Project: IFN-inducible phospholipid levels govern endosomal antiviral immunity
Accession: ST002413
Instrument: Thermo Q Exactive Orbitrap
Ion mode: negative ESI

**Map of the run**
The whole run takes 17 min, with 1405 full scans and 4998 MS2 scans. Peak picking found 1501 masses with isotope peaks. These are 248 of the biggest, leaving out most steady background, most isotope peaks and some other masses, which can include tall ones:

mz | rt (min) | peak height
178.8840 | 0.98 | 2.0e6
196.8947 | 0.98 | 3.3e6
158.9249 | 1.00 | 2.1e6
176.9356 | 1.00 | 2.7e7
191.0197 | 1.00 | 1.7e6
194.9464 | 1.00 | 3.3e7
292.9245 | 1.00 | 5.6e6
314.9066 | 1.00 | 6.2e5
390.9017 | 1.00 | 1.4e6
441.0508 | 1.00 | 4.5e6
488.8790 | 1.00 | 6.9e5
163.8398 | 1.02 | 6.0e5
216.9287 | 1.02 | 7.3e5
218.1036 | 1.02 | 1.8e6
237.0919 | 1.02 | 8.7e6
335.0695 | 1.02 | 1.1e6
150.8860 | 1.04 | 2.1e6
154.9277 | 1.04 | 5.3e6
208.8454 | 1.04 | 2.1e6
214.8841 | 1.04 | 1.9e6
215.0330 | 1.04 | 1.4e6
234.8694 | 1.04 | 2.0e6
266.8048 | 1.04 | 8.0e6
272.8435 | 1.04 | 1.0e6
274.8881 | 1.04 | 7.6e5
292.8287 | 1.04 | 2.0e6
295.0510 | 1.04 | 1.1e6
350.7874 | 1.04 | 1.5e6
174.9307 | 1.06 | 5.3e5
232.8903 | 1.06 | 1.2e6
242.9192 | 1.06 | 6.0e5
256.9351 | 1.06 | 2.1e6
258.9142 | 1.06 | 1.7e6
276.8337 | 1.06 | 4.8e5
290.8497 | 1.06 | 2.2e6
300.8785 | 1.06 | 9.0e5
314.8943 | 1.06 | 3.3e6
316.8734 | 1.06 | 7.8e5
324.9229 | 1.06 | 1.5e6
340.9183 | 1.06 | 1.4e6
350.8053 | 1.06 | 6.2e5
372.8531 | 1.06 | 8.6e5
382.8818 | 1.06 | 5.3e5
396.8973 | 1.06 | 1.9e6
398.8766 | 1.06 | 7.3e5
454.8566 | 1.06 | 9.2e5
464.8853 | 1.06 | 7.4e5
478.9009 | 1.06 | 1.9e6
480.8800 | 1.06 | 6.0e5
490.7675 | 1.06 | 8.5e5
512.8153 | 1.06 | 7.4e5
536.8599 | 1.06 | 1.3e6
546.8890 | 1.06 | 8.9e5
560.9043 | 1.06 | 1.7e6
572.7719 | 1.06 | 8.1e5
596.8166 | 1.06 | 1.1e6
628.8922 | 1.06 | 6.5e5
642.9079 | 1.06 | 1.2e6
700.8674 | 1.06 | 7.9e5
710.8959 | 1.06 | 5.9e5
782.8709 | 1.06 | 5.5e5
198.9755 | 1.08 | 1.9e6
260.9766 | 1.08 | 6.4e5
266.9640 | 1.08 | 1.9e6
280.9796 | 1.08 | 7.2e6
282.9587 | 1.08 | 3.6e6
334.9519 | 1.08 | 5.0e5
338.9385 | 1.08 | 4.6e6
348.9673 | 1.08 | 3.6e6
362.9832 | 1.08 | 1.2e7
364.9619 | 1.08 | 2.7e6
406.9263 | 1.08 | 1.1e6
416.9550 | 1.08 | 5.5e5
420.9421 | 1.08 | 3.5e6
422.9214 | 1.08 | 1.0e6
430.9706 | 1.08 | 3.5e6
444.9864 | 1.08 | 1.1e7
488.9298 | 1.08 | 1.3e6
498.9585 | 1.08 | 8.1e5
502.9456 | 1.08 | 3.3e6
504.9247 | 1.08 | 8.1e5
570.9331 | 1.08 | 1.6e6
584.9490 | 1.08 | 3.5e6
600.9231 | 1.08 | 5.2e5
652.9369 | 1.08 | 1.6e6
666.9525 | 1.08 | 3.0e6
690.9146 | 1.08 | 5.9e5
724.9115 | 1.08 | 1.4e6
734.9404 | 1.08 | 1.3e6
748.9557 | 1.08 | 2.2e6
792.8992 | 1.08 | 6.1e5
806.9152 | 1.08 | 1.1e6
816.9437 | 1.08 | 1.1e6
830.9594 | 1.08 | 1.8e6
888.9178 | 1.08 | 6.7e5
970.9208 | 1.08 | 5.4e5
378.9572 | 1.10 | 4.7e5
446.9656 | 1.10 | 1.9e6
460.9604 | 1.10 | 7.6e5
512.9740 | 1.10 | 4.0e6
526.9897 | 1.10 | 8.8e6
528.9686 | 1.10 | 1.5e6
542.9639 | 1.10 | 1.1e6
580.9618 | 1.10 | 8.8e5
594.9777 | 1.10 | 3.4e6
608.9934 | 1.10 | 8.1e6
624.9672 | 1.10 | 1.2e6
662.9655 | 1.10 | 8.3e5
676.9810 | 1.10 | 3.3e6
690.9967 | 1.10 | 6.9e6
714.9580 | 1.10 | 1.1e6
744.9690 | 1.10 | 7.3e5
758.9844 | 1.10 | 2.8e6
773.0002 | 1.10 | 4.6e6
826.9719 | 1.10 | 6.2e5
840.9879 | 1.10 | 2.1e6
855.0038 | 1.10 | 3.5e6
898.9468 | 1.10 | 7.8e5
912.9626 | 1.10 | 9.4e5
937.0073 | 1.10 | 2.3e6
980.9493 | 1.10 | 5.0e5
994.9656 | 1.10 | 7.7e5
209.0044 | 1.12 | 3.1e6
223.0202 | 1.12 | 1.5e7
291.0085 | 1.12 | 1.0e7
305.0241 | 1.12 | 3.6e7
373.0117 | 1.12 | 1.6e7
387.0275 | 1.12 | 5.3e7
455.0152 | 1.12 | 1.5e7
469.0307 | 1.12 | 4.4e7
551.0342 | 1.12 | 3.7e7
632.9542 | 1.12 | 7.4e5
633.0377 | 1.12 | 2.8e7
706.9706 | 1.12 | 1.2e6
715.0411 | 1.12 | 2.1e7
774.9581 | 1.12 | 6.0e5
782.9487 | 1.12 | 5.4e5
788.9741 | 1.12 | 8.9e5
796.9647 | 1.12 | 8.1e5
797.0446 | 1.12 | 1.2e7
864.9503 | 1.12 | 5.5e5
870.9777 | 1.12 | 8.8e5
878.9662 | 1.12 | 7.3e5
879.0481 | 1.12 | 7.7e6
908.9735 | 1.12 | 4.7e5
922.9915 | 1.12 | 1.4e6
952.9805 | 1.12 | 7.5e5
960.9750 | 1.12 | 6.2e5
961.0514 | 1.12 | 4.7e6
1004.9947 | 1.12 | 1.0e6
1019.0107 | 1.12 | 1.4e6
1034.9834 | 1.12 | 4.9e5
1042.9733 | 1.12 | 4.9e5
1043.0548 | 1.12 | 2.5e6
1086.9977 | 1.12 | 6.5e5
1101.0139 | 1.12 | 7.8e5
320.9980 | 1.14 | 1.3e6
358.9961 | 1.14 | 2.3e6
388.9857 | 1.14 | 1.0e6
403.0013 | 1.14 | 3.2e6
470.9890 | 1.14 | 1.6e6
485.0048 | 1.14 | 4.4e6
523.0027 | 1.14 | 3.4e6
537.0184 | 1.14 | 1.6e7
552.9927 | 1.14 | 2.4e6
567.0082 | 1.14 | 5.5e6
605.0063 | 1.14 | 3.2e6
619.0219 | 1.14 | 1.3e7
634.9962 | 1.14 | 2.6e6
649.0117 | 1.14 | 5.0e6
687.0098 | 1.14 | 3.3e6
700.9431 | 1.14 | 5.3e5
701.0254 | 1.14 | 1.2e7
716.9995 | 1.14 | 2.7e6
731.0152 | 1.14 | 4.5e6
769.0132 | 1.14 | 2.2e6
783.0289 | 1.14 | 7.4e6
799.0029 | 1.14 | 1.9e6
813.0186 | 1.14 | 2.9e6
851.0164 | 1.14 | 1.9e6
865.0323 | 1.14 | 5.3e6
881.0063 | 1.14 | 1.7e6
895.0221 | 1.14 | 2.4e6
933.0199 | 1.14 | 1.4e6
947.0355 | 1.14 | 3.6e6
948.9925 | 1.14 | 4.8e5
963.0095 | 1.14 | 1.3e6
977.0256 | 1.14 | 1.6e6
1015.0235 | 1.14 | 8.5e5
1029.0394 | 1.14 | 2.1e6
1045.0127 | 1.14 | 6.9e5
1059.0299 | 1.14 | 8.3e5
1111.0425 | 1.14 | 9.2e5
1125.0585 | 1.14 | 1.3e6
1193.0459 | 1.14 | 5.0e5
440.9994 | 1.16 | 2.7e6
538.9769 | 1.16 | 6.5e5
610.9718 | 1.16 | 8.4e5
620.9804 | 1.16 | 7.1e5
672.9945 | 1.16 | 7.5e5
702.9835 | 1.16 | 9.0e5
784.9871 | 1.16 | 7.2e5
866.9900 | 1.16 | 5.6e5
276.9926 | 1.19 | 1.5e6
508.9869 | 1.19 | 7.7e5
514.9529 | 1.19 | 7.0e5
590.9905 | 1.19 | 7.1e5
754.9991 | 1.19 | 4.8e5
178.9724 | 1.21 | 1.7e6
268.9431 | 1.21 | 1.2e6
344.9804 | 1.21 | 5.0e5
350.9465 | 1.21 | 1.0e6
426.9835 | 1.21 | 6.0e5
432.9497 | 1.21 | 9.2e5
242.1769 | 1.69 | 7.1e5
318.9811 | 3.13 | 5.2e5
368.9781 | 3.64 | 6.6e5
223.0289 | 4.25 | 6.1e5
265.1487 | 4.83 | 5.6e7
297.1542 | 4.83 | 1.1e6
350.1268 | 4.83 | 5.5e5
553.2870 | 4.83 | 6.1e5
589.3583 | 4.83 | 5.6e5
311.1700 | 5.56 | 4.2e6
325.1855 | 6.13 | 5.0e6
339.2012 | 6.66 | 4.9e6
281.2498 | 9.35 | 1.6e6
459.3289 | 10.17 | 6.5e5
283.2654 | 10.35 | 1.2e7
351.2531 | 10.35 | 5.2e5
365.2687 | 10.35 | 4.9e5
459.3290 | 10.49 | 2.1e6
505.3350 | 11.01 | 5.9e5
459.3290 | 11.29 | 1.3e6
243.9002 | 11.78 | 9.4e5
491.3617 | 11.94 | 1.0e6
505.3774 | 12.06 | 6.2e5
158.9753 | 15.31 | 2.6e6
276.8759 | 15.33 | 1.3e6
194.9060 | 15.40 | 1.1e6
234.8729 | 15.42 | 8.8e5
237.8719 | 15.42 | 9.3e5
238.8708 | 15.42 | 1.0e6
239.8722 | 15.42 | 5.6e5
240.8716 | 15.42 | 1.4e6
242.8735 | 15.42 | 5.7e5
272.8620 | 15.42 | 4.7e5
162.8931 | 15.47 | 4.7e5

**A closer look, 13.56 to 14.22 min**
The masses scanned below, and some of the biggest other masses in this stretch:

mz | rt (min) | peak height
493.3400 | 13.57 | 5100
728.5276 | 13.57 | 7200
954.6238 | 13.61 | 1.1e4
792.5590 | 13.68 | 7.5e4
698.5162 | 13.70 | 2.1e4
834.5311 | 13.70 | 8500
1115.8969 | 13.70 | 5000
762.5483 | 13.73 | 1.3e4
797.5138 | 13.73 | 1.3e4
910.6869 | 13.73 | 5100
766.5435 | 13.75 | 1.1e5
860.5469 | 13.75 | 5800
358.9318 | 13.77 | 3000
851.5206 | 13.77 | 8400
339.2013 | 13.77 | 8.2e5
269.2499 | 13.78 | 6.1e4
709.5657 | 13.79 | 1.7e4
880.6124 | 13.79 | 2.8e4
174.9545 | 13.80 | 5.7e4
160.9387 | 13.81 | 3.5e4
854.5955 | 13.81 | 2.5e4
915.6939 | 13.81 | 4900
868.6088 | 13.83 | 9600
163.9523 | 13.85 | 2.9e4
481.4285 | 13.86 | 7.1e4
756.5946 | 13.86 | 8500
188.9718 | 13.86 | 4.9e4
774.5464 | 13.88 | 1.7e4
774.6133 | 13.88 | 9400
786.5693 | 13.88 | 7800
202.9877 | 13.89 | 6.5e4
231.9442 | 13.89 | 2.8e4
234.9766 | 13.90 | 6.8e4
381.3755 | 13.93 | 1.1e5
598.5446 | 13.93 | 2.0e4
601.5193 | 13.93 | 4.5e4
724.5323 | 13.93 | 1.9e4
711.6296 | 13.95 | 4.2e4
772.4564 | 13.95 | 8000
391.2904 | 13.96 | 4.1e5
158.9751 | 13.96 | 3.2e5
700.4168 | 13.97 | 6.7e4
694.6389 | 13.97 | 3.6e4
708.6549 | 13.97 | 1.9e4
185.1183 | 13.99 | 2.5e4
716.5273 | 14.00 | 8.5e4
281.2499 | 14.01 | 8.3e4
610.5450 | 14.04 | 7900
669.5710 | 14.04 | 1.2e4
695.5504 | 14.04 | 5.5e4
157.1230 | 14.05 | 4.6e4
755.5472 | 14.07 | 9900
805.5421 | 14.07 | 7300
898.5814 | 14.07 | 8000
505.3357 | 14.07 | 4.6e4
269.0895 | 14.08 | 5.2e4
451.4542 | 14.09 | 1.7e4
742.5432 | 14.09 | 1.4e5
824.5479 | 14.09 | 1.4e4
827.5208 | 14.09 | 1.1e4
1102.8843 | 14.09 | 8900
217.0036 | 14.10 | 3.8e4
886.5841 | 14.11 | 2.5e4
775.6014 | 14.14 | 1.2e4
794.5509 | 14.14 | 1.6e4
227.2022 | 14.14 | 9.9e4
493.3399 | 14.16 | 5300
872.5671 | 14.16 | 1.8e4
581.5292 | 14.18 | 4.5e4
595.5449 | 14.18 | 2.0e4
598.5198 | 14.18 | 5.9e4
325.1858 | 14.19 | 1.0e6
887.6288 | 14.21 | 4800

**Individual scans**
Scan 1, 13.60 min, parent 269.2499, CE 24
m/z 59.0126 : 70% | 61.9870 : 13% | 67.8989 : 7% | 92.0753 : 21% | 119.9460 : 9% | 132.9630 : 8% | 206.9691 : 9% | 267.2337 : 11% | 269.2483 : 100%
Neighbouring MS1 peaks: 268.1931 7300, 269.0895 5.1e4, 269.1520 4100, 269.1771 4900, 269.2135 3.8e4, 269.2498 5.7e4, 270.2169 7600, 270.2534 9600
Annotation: Ion formula C17H33O2-; adduct and structure open. The spectrum may be mixed.

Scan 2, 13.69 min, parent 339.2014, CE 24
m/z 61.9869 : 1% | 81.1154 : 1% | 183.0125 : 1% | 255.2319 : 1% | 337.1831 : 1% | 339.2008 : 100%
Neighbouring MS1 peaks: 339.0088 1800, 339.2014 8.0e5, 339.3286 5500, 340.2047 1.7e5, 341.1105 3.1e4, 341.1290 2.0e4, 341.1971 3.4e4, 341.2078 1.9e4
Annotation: Best ion formula, uncertain: C19H31O3S-. A better scan would help confirm this.

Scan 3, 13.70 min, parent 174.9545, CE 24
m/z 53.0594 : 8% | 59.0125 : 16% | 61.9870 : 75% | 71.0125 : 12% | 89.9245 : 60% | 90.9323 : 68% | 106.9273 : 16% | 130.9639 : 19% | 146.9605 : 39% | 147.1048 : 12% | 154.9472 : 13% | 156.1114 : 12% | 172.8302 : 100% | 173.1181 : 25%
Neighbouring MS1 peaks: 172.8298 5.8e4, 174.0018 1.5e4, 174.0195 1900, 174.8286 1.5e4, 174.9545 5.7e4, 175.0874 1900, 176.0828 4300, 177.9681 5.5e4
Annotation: Reads as inorganic or metal-containing ion.

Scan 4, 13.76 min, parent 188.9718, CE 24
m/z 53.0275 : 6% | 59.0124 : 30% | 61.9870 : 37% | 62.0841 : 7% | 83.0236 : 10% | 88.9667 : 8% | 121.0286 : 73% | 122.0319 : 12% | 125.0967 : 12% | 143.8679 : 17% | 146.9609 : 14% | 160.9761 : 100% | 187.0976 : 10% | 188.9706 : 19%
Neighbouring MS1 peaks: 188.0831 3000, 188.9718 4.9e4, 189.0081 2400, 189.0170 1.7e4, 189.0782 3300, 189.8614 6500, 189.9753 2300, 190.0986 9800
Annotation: Neutral losses: CO to 160.9761, C2H2O to 146.9609. Formula: undetermined. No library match.

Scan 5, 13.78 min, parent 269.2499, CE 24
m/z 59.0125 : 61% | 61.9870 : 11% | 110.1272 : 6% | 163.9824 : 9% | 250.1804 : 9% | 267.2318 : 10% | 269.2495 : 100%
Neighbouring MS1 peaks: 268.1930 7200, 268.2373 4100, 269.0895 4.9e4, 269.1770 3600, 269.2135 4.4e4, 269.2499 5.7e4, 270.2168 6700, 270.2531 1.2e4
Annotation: Best ion formula, uncertain: C17H33O2-. The spectrum may be mixed.
Assigned peaks: 59.0125 C2H3O2-; 269.2495 C17H33O2- precursor

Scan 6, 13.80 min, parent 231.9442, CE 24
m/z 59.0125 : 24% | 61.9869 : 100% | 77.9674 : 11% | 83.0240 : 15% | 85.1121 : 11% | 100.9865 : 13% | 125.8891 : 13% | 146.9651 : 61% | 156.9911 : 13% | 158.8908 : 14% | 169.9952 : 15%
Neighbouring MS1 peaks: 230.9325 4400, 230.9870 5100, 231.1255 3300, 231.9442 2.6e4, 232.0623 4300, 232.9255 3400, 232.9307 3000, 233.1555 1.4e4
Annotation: Reads as inorganic or metal-containing ion.

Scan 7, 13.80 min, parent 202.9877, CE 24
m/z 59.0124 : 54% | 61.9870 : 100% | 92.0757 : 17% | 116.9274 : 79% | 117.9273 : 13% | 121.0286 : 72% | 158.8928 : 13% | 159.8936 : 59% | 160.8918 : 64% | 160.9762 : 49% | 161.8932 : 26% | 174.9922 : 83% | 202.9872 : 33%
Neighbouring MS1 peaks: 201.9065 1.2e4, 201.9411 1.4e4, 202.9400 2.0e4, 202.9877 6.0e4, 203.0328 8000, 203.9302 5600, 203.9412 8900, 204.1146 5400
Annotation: Reads as inorganic or metal-containing ion. A better scan would help confirm this.

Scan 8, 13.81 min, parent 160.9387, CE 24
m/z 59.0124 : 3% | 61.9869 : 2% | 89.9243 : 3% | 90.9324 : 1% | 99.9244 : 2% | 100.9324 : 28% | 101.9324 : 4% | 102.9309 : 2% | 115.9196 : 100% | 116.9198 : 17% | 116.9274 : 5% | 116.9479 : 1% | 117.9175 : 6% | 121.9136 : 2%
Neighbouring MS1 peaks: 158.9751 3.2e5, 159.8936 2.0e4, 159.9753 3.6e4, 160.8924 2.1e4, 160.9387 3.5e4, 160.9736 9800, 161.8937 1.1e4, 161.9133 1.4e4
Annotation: Reads as inorganic or metal-containing ion. The spectrum may be mixed.

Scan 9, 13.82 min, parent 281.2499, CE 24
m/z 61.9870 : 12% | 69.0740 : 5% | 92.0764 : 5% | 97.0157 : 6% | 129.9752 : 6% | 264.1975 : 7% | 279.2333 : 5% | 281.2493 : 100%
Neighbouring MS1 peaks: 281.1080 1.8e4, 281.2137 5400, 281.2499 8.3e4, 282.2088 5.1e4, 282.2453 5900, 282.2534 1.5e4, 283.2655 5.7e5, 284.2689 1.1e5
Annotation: Best ion formula, uncertain: C18H33O2-. May be an in-source fragment.

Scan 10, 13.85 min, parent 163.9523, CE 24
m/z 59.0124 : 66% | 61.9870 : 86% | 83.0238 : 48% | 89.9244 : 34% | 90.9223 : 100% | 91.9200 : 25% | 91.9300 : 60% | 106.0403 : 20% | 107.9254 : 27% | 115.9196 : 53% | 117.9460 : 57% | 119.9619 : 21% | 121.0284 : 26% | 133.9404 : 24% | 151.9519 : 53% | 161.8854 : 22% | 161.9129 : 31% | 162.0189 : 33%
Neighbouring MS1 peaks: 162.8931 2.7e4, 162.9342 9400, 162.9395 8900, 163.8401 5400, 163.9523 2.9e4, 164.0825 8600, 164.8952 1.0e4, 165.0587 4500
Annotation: Reads as inorganic or metal-containing ion.

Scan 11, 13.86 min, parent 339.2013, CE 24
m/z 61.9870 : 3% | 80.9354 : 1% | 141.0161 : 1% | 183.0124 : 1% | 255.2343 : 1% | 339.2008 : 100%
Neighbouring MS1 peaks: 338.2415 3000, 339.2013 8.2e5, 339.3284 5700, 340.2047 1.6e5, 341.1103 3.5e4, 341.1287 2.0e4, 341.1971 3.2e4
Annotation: Best ion formula, uncertain: C19H31O3S-. A better scan would help confirm this.

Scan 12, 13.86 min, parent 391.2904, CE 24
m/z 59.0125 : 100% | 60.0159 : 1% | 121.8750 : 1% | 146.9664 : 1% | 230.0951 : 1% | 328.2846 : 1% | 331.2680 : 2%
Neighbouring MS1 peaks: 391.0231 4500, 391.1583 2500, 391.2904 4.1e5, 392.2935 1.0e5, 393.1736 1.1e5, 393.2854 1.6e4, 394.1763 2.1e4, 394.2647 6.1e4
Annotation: Formula candidates: C21H43O4S-, score 0.27. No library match.

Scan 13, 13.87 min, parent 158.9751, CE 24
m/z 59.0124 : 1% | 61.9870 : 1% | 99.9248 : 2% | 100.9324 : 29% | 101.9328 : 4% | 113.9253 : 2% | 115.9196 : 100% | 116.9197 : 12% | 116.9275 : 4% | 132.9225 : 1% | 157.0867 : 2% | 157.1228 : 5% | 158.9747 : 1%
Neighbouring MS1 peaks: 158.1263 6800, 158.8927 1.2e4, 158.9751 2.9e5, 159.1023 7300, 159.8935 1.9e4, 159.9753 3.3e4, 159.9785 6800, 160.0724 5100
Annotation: Reads as inorganic or metal-containing ion.

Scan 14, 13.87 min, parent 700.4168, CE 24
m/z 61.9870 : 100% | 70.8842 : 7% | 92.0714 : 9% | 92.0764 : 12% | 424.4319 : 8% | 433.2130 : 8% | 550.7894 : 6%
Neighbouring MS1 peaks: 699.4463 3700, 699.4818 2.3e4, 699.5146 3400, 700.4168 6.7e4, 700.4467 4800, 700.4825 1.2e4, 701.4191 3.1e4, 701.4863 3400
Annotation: Formula candidates: C36H63NO10P-, score 0.31. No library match.

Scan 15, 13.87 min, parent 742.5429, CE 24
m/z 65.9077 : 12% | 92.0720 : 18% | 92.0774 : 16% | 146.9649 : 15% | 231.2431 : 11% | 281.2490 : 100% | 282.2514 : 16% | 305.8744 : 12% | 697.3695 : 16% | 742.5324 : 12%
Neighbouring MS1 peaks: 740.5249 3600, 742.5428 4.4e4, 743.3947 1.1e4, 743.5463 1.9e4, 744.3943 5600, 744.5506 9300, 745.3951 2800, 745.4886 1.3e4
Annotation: Best ion formula, uncertain: C41H77NO8P-.
Assigned peaks: 92.0720 C3H10NO2-; 281.2490 C18H33O2-; 742.5324 C41H77NO8P- precursor

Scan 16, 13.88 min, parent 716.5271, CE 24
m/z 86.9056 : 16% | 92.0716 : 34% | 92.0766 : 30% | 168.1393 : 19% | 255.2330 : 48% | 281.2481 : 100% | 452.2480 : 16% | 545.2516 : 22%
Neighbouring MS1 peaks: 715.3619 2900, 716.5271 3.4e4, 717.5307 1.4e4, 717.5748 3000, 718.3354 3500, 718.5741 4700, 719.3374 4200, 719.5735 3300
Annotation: Likely formula C39H76NO8P ([M-H]-, ion C39H75NO8P-).
Assigned peaks: 92.0716 C3H10NO2-; 168.1393 C10H18NO-; 255.2330 C16H31O2-; 281.2481 C18H33O2-

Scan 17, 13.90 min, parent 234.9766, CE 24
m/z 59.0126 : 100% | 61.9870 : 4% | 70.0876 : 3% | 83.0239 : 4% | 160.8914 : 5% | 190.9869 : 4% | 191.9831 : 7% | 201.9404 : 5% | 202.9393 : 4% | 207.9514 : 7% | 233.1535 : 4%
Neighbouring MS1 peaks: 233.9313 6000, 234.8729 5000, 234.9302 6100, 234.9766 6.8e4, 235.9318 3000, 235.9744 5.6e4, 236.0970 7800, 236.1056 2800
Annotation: Formula candidates: C6H4ClN2O6-, score 0.78. Under C6H4ClN2O6-: fragments: 190.9869 C5H4ClN2O4-, 83.0239 C3H3N2O-, 59.0126 C2H3O2-. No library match.

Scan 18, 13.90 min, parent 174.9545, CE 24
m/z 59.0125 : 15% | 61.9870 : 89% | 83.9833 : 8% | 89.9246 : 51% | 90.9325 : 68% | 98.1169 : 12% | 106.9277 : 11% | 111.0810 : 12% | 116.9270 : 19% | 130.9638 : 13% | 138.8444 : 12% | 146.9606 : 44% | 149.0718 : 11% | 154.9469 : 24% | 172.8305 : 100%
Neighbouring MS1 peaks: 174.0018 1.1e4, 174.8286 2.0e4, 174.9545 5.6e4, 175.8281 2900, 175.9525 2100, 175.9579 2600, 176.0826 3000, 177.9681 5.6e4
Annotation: Reads as inorganic or metal-containing ion.

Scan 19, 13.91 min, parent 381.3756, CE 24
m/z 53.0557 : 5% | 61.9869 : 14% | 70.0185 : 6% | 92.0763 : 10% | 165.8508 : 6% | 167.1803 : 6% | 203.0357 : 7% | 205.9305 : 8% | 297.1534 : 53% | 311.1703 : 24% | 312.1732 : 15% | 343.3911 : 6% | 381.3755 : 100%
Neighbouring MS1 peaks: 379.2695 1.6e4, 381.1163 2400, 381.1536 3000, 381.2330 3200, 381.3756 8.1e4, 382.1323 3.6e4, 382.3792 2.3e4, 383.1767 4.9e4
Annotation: Best ion formula, uncertain: C25H49O2-. Much of the strong signal is not assigned to this ion.

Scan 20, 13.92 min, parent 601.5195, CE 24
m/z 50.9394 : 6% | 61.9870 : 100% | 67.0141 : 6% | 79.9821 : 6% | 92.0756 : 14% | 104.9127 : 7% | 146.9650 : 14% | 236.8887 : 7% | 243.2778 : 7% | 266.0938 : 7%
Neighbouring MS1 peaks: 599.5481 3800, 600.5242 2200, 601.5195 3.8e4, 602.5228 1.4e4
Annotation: Reads as inorganic or metal-containing ion.

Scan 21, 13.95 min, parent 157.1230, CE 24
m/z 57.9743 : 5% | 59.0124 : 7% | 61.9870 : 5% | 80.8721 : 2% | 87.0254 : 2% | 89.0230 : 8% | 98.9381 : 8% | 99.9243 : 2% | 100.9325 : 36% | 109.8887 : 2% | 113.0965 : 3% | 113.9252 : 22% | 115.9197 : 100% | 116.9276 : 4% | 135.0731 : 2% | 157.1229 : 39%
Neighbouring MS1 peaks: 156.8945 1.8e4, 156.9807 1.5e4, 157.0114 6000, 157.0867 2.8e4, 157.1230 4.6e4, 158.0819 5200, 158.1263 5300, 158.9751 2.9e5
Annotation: Best ion formula, uncertain: C9H17O2-. Much of the strong signal is not assigned to this ion. The spectrum may be mixed.

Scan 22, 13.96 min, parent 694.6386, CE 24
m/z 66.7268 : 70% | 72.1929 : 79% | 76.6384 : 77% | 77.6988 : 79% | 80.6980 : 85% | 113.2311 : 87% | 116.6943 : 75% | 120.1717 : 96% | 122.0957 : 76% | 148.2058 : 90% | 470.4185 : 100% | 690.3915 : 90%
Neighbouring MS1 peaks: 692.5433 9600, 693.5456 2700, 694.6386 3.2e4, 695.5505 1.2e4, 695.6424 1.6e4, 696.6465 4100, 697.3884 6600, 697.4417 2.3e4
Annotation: Best ion formula, uncertain: C43H84NO5-. A better scan would help confirm this. Much of the strong signal is not assigned to this ion.

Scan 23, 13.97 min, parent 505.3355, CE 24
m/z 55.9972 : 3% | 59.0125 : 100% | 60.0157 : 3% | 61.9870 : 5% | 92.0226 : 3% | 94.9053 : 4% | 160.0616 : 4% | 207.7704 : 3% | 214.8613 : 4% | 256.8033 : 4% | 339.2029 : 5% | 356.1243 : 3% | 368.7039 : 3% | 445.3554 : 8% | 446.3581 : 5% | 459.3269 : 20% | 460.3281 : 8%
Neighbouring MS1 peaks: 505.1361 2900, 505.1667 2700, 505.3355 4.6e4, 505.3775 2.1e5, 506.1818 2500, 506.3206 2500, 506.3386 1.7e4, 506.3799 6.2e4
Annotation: Formula: undetermined. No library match. The spectrum may be mixed.

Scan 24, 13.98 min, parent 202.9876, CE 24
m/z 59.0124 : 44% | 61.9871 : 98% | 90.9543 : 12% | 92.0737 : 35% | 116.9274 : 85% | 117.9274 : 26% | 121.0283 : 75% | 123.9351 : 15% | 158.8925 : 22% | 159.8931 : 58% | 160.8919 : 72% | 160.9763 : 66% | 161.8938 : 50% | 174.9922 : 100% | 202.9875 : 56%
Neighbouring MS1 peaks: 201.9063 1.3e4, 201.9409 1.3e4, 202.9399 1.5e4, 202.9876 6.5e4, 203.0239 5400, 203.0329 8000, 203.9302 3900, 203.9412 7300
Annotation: Reads as inorganic or metal-containing ion. A better scan would help confirm this.

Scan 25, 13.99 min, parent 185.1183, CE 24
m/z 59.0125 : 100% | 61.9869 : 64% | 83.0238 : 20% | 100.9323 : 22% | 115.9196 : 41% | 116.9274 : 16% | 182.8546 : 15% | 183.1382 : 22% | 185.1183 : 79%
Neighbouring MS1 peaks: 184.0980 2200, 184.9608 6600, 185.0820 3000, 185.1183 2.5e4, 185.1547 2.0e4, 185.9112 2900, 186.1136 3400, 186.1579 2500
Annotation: Formula: undetermined. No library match. The spectrum may be mixed.

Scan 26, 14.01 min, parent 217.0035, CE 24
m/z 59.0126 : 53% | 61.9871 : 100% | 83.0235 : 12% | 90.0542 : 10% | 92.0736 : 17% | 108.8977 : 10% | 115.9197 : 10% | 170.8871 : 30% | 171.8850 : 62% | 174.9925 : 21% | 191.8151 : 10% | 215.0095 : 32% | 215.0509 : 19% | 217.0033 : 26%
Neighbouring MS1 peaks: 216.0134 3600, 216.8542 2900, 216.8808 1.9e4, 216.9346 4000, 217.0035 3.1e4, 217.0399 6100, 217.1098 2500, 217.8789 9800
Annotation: Formula: undetermined. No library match. The spectrum may be mixed.

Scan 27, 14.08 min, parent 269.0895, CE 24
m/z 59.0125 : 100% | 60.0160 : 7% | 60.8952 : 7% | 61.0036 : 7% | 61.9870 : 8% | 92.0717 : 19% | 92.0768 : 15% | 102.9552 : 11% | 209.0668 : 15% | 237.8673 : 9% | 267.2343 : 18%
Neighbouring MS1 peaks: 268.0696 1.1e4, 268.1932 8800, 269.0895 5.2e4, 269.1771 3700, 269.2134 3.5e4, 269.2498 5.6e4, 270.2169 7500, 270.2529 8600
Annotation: Formula candidates: C10H13N4O5-, score 0.48. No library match. The spectrum may be mixed.

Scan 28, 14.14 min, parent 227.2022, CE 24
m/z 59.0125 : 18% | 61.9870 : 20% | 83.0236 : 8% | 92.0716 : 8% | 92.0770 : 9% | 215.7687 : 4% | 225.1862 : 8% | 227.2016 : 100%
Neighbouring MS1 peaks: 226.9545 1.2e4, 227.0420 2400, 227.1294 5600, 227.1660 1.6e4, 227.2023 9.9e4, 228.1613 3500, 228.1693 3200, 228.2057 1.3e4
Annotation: Best ion formula, uncertain: C14H27O2-. May be an in-source fragment.

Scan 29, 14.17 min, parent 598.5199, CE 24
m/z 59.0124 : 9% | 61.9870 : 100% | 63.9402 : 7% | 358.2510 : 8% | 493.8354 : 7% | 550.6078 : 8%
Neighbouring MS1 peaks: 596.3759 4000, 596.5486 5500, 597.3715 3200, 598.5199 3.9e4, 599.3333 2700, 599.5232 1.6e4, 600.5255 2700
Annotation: Reads as inorganic or metal-containing ion.

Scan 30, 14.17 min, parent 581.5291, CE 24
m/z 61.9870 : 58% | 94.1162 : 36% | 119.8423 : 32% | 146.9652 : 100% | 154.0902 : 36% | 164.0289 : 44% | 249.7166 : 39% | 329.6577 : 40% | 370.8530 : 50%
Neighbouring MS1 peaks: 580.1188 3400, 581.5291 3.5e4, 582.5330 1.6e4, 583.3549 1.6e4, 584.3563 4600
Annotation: Reads as inorganic or metal-containing ion.

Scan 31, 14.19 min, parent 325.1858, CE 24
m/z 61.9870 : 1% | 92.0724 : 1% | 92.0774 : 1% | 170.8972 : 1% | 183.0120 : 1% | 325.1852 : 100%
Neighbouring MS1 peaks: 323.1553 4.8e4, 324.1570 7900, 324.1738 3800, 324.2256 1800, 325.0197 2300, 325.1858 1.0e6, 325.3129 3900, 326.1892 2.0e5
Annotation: Ion formula C18H29O3S-; adduct and structure open. A better scan would help confirm this.

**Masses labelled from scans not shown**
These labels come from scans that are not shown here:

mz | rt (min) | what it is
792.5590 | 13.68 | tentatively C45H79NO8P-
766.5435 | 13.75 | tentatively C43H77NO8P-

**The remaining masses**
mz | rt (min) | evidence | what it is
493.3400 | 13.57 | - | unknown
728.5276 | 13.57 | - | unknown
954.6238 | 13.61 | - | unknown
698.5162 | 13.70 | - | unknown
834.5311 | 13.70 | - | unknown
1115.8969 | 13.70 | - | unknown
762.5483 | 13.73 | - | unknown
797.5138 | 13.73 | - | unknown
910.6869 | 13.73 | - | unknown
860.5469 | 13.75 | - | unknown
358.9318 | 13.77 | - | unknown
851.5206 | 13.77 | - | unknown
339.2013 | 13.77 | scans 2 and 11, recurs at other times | tentatively C19H31O3S- (perhaps background, or a peak's tail)
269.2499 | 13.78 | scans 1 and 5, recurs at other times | probably C17H33O2- (the spectrum may be mixed) (perhaps background, or a peak's tail)
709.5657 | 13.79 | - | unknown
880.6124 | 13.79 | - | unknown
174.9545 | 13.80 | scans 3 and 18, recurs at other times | probably an inorganic or metal-containing ion (perhaps background, or a peak's tail)
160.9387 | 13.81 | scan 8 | probably an inorganic or metal-containing ion
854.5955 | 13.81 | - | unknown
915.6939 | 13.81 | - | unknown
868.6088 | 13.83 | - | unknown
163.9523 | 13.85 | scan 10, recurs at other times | probably an inorganic or metal-containing ion (perhaps background, or a peak's tail)
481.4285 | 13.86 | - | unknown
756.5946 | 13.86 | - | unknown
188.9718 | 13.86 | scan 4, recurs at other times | unknown (perhaps background, or a peak's tail)
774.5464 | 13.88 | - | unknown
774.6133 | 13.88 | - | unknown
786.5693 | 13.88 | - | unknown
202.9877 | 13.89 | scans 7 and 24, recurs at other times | probably an inorganic or metal-containing ion (perhaps background, or a peak's tail)
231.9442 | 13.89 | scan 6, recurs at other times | probably an inorganic or metal-containing ion (perhaps background, or a peak's tail)
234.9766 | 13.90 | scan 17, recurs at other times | unknown (perhaps background, or a peak's tail)
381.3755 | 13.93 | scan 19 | tentatively C25H49O2- (the spectrum may be mixed)
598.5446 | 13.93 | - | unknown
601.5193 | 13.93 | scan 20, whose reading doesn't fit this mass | unknown
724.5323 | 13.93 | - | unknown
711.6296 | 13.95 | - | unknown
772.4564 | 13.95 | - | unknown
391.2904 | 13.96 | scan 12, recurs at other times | unknown (perhaps background, or a peak's tail)
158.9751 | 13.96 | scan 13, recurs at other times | probably an inorganic or metal-containing ion (perhaps background, or a peak's tail)
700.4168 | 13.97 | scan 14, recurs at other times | unknown (perhaps background, or a peak's tail)
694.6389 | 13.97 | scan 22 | tentatively C43H84NO5- (the spectrum may be mixed)
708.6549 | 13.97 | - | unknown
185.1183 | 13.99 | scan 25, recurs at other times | unknown (perhaps background, or a peak's tail)
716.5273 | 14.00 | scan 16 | probably C39H76NO8P [M-H]-
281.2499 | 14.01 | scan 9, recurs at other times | tentatively C18H33O2- (perhaps background, or a peak's tail)
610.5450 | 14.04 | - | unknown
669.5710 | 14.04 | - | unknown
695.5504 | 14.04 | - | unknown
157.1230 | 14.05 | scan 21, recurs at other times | tentatively C9H17O2- (the spectrum may be mixed) (perhaps background, or a peak's tail)
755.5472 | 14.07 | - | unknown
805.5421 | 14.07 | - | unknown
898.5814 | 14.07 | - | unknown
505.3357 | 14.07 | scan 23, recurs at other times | unknown (perhaps background, or a peak's tail)
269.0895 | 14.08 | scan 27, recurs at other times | unknown (perhaps background, or a peak's tail)
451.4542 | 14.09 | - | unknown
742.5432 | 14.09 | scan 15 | tentatively C41H77NO8P-
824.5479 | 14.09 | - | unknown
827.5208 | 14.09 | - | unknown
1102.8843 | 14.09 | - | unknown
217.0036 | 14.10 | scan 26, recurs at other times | unknown (perhaps background, or a peak's tail)
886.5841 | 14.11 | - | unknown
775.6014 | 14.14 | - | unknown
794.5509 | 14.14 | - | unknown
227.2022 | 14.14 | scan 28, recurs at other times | tentatively C14H27O2- (perhaps background, or a peak's tail)
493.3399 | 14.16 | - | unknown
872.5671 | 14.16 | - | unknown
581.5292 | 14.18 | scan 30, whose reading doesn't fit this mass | unknown
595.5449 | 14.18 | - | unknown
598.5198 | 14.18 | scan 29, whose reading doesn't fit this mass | unknown
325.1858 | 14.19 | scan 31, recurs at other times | probably C18H29O3S- (perhaps background, or a peak's tail)
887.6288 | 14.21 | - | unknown